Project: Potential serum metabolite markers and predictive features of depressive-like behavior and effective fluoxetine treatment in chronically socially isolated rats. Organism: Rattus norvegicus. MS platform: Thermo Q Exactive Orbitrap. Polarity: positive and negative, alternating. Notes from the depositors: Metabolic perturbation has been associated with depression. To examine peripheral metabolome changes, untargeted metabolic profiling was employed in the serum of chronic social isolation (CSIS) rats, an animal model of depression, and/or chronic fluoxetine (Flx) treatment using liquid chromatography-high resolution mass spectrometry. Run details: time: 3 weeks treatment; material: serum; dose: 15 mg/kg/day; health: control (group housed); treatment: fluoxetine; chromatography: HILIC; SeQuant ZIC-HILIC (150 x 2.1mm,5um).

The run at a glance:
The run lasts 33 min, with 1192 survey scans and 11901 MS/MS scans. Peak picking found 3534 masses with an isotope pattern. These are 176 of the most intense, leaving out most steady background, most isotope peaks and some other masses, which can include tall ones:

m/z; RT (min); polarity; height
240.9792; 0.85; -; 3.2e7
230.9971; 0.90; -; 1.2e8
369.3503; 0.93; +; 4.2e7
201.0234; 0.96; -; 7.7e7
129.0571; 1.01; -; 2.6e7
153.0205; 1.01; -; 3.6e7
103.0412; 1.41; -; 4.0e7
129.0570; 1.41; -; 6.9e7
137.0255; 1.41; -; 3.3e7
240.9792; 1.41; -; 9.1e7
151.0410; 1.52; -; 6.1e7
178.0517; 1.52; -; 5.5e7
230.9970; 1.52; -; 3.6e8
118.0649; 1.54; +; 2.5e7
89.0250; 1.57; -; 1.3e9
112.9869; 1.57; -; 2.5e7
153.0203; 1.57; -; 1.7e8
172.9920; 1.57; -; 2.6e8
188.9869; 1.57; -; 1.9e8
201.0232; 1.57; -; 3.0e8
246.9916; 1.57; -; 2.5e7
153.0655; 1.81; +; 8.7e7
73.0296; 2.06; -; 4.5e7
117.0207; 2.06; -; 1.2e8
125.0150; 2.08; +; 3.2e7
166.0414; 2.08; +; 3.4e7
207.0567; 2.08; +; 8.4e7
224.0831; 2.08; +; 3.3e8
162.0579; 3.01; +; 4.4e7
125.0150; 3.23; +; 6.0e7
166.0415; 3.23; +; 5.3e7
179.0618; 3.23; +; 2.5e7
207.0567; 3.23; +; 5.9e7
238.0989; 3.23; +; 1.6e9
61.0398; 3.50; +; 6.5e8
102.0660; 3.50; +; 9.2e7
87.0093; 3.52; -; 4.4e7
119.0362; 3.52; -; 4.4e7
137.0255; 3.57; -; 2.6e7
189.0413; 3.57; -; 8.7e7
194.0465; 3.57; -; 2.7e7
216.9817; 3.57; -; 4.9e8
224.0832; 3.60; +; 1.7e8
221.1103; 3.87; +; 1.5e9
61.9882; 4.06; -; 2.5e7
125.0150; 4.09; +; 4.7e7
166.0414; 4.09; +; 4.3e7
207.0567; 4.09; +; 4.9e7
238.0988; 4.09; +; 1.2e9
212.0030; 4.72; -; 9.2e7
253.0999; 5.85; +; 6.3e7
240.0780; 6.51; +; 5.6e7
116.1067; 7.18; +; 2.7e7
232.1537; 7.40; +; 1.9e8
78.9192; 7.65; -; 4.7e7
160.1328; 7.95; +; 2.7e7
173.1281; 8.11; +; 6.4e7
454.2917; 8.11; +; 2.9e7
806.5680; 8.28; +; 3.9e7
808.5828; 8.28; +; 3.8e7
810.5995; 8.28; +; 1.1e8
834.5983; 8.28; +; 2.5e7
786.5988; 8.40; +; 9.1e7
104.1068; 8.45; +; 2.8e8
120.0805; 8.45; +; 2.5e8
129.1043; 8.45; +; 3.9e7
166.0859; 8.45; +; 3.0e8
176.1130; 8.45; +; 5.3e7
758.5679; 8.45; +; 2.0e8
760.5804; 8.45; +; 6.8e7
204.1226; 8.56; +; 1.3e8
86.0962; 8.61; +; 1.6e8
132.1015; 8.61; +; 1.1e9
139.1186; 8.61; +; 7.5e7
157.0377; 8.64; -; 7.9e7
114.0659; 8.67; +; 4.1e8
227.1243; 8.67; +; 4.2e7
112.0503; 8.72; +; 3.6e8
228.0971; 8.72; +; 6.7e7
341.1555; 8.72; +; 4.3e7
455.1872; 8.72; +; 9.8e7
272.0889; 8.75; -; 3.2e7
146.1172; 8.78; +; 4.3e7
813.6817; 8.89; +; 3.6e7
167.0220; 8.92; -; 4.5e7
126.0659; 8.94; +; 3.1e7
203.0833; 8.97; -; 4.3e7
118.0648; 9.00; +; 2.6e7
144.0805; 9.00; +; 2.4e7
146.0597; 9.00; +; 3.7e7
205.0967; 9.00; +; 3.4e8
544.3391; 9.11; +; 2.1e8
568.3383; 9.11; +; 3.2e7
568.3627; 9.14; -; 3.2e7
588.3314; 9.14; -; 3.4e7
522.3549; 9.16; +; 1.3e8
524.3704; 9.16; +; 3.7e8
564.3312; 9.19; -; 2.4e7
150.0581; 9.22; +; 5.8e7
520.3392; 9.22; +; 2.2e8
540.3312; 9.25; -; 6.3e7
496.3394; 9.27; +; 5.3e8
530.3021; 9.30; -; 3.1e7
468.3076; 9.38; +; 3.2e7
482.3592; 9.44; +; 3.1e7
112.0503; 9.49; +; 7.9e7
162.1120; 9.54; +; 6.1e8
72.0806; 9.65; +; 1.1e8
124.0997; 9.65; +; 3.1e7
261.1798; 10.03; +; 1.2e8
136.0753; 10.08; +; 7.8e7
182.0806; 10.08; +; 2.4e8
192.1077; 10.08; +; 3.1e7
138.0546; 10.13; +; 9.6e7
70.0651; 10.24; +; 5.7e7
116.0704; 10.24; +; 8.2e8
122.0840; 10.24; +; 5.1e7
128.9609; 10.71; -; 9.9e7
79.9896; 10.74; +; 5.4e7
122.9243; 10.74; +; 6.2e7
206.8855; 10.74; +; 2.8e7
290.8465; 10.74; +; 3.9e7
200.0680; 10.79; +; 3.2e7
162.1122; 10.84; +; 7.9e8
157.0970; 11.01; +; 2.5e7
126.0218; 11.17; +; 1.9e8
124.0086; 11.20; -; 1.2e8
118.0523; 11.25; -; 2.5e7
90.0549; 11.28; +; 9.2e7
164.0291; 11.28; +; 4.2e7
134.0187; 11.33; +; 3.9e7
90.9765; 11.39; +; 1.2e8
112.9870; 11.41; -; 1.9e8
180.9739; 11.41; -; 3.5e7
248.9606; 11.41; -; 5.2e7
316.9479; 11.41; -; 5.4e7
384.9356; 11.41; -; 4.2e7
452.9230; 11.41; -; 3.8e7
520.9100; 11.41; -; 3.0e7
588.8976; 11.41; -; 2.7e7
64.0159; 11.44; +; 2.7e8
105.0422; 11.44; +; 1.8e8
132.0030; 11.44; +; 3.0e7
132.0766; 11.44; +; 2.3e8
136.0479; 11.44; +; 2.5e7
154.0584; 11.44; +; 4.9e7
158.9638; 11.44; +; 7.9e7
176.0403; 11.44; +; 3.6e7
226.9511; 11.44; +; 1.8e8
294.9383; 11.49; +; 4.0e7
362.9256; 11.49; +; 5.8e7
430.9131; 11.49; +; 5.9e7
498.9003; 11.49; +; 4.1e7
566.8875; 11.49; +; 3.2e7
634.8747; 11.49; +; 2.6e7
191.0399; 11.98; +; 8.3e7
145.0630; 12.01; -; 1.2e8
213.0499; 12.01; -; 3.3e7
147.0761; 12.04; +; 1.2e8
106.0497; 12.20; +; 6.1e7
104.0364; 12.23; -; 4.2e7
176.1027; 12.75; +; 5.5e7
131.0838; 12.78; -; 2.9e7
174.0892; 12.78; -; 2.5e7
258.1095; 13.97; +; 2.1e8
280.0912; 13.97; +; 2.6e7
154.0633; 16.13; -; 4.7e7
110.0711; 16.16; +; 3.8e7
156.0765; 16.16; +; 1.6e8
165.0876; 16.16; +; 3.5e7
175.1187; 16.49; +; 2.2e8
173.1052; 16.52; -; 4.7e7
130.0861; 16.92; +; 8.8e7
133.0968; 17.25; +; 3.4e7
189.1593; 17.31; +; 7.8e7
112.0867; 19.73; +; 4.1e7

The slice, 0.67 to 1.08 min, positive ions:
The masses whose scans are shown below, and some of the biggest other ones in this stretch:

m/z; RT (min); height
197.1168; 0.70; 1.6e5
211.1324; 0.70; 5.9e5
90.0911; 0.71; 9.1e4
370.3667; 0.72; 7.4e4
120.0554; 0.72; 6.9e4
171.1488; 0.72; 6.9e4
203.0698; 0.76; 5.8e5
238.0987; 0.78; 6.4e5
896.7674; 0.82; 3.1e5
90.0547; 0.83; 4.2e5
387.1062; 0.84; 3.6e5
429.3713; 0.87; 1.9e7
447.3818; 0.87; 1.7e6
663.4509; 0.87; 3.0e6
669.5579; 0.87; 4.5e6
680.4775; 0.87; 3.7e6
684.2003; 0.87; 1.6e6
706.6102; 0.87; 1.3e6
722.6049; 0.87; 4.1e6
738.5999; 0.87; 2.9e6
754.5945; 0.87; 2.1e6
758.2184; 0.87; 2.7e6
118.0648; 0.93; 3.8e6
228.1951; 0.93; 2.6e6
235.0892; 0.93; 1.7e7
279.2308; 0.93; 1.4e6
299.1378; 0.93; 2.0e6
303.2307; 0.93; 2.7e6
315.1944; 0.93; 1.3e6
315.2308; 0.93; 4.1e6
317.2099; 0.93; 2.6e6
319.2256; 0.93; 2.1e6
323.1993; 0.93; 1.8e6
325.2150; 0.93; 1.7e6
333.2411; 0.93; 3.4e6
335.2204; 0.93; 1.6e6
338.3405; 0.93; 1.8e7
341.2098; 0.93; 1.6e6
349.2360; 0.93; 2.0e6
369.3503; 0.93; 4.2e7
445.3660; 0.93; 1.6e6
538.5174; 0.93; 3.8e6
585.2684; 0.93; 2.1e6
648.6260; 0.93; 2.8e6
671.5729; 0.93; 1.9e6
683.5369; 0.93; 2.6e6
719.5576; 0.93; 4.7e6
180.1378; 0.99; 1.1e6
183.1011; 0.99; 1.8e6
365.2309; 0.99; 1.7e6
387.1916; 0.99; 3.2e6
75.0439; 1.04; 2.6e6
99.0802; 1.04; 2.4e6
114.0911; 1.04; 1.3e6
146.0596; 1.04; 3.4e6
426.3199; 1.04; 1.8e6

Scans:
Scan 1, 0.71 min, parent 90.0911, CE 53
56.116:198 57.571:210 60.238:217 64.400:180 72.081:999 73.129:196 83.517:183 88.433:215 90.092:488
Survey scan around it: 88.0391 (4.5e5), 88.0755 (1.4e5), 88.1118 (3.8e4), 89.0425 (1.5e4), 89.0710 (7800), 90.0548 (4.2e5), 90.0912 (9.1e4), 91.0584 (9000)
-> The ion is C4H12NO+. This scan alone may not settle the call. The spectrum may be mixed.

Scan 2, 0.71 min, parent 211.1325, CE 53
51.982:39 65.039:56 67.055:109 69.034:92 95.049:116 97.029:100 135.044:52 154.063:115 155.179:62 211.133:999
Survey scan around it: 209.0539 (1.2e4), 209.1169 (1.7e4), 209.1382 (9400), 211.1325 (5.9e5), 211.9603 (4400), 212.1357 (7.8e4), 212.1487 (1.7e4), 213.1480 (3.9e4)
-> The ion is C12H19O3+. (p = 0.99). Likely class: Pyrans.
Assigned peaks: 211.133: C12H19O3+ (precursor); 154.063: C8H10O3+•; 97.029: C5H5O2+; 95.049: C6H7O+; 69.034: C4H5O+; 67.055: C5H7+; 65.039: C5H5+

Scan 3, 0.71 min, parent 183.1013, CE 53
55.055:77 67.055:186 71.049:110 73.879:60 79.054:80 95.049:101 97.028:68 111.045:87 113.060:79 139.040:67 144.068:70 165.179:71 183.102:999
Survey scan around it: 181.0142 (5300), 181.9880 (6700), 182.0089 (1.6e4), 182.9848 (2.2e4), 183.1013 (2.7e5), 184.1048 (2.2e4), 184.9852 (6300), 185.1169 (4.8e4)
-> C10H15O3+; most likely C10H14O3 as [M+H]+. No structure assigned. (p = 0.77).
Assigned peaks: 183.102: C10H15O3+ (precursor); 139.040: C7H7O3+ (C3H8 lost); 113.060: C6H9O2+ (C4H6O lost); 111.045: C6H7O2+ (C4H8O lost); 97.028: C5H5O2+ (C5H10O lost); 95.049: C6H7O+ (C4H8O2 lost); 79.054: C6H7+; 71.049: C4H7O+; 67.055: C5H7+; 55.055: C4H7+
Structure candidates for C10H14O3 [M+H]+, most likely first: 0.09 3-butyl-4-hydroxy-6-methylpyran-2-one, CCCCc1c(O)cc(C)oc1=O; 0.04 4-hydroxy-3,6-dimethyl-5-propylpyran-2-one, CCCc1c(C)oc(=O)c(C)c1O; 0.04 Germicidin A/B, CCc1c(O)cc(C(C)C)oc1=O; 0.83 other

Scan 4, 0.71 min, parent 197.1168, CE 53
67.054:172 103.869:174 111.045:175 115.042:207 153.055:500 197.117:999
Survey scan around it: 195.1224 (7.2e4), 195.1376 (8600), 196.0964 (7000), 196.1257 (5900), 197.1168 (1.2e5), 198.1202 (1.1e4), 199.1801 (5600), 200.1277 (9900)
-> Ion formula probably C11H17O3+. (p = 0.81).
Assigned peaks: 197.117: C11H17O3+ (precursor); 153.055: C8H9O3+ (C3H8 lost); 111.045: C6H7O2+ (C5H10O lost); 67.054: C5H7+
Structure candidates for C11H16O3 [M+H]+, most likely first: 0.35 4-hydroxymucidone, CCc1cc(O)c(CC(C)C)c(=O)o1; 0.08 CCc1c(O)oc(C(C)CC)cc1=O; 0.06 4-hydroxy-5-methyl-6-pentan-2-ylpyran-2-one, CCCC(C)c1oc(=O)cc(O)c1C; 0.51 other

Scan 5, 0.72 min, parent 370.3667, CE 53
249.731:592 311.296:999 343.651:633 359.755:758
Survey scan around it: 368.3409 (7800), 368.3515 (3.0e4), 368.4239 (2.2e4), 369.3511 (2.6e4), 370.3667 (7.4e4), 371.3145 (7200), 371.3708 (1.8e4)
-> Ion formula probably C23H48NO2+. Much of the strong signal is not assigned to this ion.

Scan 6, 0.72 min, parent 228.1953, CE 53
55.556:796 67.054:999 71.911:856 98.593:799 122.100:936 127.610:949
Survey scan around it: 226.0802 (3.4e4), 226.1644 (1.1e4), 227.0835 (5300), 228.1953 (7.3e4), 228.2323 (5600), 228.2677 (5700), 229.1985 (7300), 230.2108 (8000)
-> The ion is C13H26NO2+. Much of the strong signal is not assigned to this ion.

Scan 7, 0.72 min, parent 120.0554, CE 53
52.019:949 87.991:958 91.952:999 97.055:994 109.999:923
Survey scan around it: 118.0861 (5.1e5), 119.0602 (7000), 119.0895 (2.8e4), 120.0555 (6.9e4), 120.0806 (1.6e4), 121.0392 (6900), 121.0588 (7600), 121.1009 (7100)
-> Ion formula probably C6H6N3+. This scan alone may not settle the call. Much of the strong signal is not assigned to this ion.

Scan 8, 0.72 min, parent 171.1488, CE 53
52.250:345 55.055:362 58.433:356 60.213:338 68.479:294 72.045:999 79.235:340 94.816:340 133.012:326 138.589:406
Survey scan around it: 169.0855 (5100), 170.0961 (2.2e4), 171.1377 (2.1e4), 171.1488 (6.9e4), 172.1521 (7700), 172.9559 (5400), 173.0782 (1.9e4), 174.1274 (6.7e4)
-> C9H19N2O+; most likely C9H18N2O as [M+H]+. No structure assigned. Much of the strong signal is not assigned to this ion.

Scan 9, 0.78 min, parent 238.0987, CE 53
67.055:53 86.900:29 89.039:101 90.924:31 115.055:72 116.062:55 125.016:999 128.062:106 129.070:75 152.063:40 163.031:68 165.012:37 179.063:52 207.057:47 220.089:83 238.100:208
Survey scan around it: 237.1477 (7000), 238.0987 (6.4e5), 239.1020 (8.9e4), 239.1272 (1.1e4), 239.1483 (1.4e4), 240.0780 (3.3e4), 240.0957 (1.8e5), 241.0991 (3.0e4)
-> Formula C13H16ClNO, ion [M+H]+. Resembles Ketamine (CNC1(c2ccccc2Cl)CCCCC1=O) but not peak for peak; possibly an isomer. Class: Benzenoids > Benzene and substituted derivatives.
Assigned peaks: 238.100: C13H17ClNO+ (precursor); 165.012: C9H6ClO+ (C4H11N lost); 163.031: C10H8Cl+ (C3H9NO lost); 129.070: C10H9+; 128.062: C10H8+•; 125.016: C7H6Cl+; 115.055: C9H7+; 89.039: C7H5+; 67.055: C5H7+

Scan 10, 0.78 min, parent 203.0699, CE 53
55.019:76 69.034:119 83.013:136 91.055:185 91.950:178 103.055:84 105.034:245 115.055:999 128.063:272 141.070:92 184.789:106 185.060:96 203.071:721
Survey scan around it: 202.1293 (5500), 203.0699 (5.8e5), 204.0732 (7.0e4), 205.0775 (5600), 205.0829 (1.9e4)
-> The ion is C12H11O3+. (p = 1.00).
Assigned peaks: 203.071: C12H11O3+ (precursor); 185.060: C12H9O2+ (H2O lost); 141.070: C11H9+ (CH2O3 lost); 128.063: C10H8+•; 115.055: C9H7+ (C3H4O3 lost); 105.034: C7H5O+ (C5H6O2 lost); 103.055: C8H7+; 91.055: C7H7+; 83.013: C4H3O2+; 69.034: C4H5O+; 55.019: C3H3O+

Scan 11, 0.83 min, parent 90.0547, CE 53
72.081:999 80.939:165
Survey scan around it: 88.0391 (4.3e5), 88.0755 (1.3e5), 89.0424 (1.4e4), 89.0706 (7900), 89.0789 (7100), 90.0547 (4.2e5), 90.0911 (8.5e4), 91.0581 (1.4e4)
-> The ion is C3H8NO2+. This scan alone may not settle the call. Much of the strong signal is not assigned to this ion.

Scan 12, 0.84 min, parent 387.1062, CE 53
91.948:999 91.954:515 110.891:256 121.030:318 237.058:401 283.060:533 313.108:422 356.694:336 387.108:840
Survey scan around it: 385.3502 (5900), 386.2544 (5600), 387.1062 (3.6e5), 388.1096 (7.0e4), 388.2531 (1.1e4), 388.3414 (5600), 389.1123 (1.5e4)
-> Ion formula probably C20H19O8+. This scan alone may not settle the call. Much of the strong signal is not assigned to this ion.

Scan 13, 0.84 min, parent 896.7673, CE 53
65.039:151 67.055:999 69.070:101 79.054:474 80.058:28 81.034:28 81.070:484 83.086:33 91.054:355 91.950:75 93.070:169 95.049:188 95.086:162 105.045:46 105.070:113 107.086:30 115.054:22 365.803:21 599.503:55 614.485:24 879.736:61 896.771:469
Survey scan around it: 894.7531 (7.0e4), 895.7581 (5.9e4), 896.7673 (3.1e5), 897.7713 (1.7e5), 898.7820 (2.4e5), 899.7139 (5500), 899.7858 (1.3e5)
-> C57H102NO6+; most likely C57H98O6 as [M+NH4]+. No structure assigned. (p = 0.96). Likely class: Glycerolipids.
Assigned peaks: 896.771: C57H102NO6+ (precursor); 105.070: C8H9+; 95.086: C7H11+; 95.049: C6H7O+; 93.070: C7H9+; 91.054: C7H7+; 81.070: C6H9+; 79.054: C6H7+; 69.070: C5H9+; 67.055: C5H7+; 65.039: C5H5+

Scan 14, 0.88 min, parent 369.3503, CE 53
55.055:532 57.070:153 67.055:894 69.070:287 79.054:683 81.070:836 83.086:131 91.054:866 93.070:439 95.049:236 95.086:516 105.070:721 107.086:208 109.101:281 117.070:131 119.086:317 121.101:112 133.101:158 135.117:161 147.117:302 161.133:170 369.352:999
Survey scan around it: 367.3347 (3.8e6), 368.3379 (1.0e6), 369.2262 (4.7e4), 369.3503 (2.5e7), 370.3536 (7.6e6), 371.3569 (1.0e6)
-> The ion is C27H45+. (p = 0.98).
Assigned peaks: 369.352: C27H45+ (precursor); 161.133: C12H17+; 147.117: C11H15+; 135.117: C10H15+; 133.101: C10H13+; 121.101: C9H13+; 119.086: C9H11+; 117.070: C9H9+; 109.101: C8H13+; 107.086: C8H11+; 105.070: C8H9+; 95.086: C7H11+; 93.070: C7H9+; 91.054: C7H7+; 83.086: C6H11+; 81.070: C6H9+; 79.054: C6H7+; 69.070: C5H9+; 67.055: C5H7+; 57.070: C4H9+; 55.055: C4H7+

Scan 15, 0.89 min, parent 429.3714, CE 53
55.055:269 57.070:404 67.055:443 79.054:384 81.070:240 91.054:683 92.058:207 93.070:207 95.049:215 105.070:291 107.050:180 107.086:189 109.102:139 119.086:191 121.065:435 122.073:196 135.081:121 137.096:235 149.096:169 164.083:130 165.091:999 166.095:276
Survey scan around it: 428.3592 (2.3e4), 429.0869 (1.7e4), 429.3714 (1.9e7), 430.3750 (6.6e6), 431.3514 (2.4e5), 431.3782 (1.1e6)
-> The ion is C29H49O2+. This scan alone may not settle the call. (p = 0.95).
Assigned peaks: 165.091: C10H13O2+; 164.083: C10H12O2+•; 149.096: C10H13O+; 137.096: C9H13O+; 135.081: C9H11O+; 122.073: C8H10O+•; 121.065: C8H9O+; 119.086: C9H11+; 109.102: C8H13+; 107.086: C8H11+; 107.050: C7H7O+; 105.070: C8H9+; 95.049: C6H7O+; 93.070: C7H9+; 91.054: C7H7+; 81.070: C6H9+; 79.054: C6H7+; 67.055: C5H7+; 57.070: C4H9+; 55.055: C4H7+
Structure candidates for C29H48O2 [M+H]+, most likely first: 0.32 Cc1c(C)c2c(c(C)c1O)C=CC(C)(CCCC(C)CCCC(C)CCCC(C)C)O2; 0.09 CC(=CCC1=C(C)C(=O)C(C)=C(C)C1=O)CCCC(C)CCCC(C)CCCC(C)C; 0.59 other

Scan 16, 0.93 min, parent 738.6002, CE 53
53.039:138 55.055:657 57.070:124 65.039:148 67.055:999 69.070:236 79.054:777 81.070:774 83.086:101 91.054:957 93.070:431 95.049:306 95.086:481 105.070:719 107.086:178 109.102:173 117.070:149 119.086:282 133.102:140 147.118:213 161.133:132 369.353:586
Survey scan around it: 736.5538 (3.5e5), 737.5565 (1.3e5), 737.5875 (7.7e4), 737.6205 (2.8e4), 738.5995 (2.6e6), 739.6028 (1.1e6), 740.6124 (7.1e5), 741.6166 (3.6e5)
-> Tentative formulas, best first: C47H80NO5+, score 0.58; C40H85NO8P+, score 0.29. Top candidate: [M+NH4]+ of C47H76O5. Assuming C47H80NO5+: fragment formulas: 369.353 C27H45+, 161.133 C12H17+, 147.118 C11H15+, 133.102 C10H13+, 119.086 C9H11+, 117.070 C9H9+, 109.102 C8H13+, 107.086 C8H11+, 105.070 C8H9+, 95.086 C7H11+, 95.049 C6H7O+, 93.070 C7H9+, 91.054 C7H7+, 83.086 C6H11+, 81.070 C6H9+, 79.054 C6H7+, 69.070 C5H9+, 67.055 C5H7+, 65.039 C5H5+, 57.070 C4H9+, 55.055 C4H7+, 53.039 C4H5+.

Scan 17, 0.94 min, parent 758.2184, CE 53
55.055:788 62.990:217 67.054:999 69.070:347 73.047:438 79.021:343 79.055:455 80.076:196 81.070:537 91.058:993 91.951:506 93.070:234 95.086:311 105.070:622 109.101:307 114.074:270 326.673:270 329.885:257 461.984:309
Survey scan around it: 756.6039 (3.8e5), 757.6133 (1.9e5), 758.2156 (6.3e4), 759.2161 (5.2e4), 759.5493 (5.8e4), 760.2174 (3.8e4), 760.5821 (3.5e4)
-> No annotation.

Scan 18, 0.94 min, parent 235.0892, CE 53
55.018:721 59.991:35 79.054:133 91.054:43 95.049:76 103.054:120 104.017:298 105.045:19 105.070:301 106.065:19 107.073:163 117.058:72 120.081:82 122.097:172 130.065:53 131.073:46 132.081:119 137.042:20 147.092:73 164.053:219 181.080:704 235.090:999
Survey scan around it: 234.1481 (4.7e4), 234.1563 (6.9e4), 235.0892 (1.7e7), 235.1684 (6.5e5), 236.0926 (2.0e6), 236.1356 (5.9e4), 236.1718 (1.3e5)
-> C12H15N2OS+; most likely C12H14N2OS as [M+H]+. No structure assigned. (p = 0.94). Likely class: Benzene and substituted derivatives.
Assigned peaks: 235.090: C12H15N2OS+ (precursor); 181.080: C9H13N2S+ (C3H2O lost); 164.053: C9H10NS+ (C3H5NO lost); 147.092: C9H11N2+ (C3H4OS lost); 132.081: C9H10N+; 130.065: C9H8N+; 122.097: C8H12N+; 120.081: C8H10N+; 107.073: C7H9N+•; 105.070: C8H9+; 104.017: C3H6NOS+; 103.054: C8H7+; 95.049: C6H7O+; 91.054: C7H7+; 79.054: C6H7+; 59.991: CH2NS+; 55.018: C3H3O+
Structure candidates for C12H14N2OS [M+H]+, most likely first: 0.49 2-(2,6-dimethylphenyl)imino-1,3-thiazinan-4-one, Cc1cccc(C)c1N=C1NC(=O)CCS1; 0.13 2-(2,4-dimethylphenyl)imino-1,3-thiazinan-4-one, Cc1ccc(N=C2NC(=O)CCS2)c(C)c1; 0.38 other

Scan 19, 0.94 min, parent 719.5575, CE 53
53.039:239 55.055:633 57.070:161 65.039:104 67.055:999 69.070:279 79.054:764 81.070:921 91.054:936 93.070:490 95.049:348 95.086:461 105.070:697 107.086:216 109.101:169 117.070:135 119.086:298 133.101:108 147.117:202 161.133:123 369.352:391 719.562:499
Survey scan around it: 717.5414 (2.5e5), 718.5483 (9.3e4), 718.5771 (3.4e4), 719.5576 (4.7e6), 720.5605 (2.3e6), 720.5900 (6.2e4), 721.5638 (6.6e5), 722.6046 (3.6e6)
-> Tentative formulas, best first: C40H80O8P+, score 0.66; C47H75O5+, score 0.20; C42H75N2O7+, score 0.09. Top candidate: [M+H]+ of C40H79O8P. Assuming C40H80O8P+: fragment formulas: 369.352 C27H45+, 161.133 C12H17+, 147.117 C11H15+, 133.101 C10H13+, 119.086 C9H11+, 117.070 C9H9+, 109.101 C8H13+, 107.086 C8H11+, 105.070 C8H9+, 95.086 C7H11+, 95.049 C6H7O+, 93.070 C7H9+, 91.054 C7H7+, 81.070 C6H9+, 79.054 C6H7+, 69.070 C5H9+, 67.055 C5H7+, 65.039 C5H5+, 57.070 C4H9+, 55.055 C4H7+, 53.039 C4H5+.

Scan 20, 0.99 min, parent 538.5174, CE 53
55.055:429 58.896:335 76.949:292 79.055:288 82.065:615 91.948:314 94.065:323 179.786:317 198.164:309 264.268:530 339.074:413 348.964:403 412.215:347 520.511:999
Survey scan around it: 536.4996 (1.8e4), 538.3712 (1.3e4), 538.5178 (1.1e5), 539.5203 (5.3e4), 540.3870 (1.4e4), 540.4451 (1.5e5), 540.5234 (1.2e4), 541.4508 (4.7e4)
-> A weak lead: Cer 34:1;O2, C34H67NO3, [M+H]+.

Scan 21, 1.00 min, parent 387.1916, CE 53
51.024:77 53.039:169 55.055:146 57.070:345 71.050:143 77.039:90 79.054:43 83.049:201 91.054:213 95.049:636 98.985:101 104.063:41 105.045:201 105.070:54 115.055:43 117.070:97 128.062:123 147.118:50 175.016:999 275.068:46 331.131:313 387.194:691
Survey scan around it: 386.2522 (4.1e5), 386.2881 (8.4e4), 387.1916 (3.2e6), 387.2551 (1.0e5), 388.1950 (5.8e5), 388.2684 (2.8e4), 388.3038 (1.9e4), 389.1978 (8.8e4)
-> Mass differences fit C4H8 to 331.131. Tentative formulas, best first: C13H33N4O5P2+, score 0.10.

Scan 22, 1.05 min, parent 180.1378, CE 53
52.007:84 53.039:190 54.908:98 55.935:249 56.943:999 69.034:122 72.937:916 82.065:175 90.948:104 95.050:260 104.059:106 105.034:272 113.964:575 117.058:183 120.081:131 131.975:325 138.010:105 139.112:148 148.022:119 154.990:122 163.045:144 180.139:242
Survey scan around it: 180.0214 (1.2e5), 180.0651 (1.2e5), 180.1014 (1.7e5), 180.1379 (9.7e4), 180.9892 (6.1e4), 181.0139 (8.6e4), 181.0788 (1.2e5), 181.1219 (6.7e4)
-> The ion is C11H18NO+. This scan alone may not settle the call. Much of the strong signal is not assigned to this ion. The spectrum may be mixed.

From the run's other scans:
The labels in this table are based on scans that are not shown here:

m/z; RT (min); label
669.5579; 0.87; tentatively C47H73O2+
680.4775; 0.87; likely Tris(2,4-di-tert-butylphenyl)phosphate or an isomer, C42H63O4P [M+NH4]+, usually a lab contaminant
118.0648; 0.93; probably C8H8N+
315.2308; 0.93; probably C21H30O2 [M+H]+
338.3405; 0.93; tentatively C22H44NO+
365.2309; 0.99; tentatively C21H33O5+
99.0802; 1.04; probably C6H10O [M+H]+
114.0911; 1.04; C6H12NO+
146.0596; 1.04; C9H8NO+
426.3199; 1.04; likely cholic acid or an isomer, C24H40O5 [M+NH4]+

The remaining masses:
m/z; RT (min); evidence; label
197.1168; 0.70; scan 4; tentatively C11H17O3+
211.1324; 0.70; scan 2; C12H19O3+
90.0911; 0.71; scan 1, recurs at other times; probably C4H12NO+ (the spectrum may be mixed) (perhaps background, or a peak's tail)
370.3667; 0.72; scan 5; tentatively C23H48NO2+ (the spectrum may be mixed)
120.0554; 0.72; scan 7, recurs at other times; tentatively C6H6N3+ (the spectrum may be mixed) (perhaps background, or a peak's tail)
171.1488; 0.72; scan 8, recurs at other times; probably C9H18N2O [M+H]+ (the spectrum may be mixed) (perhaps background, or a peak's tail)
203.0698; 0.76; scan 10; C12H11O3+
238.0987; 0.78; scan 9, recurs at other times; tentatively Ketamine or an isomer, C13H16ClNO [M+H]+ (perhaps background, or a peak's tail)
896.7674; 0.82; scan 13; probably C57H98O6 [M+NH4]+
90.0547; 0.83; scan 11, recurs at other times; probably C3H8NO2+ (the spectrum may be mixed) (perhaps background, or a peak's tail)
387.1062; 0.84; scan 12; tentatively C20H19O8+ (the spectrum may be mixed)
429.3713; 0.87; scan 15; probably C29H49O2+
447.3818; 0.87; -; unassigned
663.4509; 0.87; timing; probably [M+H]+ of the molecule that gives 680.4775 (likely Tris(2,4-di-tert-butylphenyl)phosphate or an isomer), usually a lab contaminant
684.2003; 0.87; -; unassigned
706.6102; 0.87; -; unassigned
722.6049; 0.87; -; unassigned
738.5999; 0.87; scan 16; unassigned
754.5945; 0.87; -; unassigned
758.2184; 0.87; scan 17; unassigned
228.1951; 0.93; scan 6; probably C13H26NO2+ (the spectrum may be mixed)
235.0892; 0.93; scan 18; probably C12H14N2OS [M+H]+
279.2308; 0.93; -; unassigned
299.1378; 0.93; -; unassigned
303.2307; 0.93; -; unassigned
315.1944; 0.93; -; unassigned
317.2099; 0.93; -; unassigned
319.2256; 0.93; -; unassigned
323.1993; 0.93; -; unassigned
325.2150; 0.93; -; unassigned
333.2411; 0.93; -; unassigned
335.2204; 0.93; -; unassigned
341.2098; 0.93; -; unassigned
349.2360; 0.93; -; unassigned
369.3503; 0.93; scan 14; C27H45+
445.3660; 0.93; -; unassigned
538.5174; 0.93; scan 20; tentatively Cer 34:1;O2, C34H67NO3 [M+H]+
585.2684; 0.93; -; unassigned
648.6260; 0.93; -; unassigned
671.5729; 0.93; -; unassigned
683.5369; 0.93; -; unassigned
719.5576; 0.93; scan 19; unassigned
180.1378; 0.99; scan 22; probably C11H18NO+ (the spectrum may be mixed)
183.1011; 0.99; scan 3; probably C10H14O3 [M+H]+
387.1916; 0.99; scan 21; unassigned
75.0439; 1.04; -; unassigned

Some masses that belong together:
- At 0.87 min, 2 masses probably come from one molecule, likely Tris(2,4-di-tert-butylphenyl)phosphate or an isomer (C42H63O4P), usually a lab contaminant: 680.4775 [M+NH4]+ and 663.4509 [M+H]+.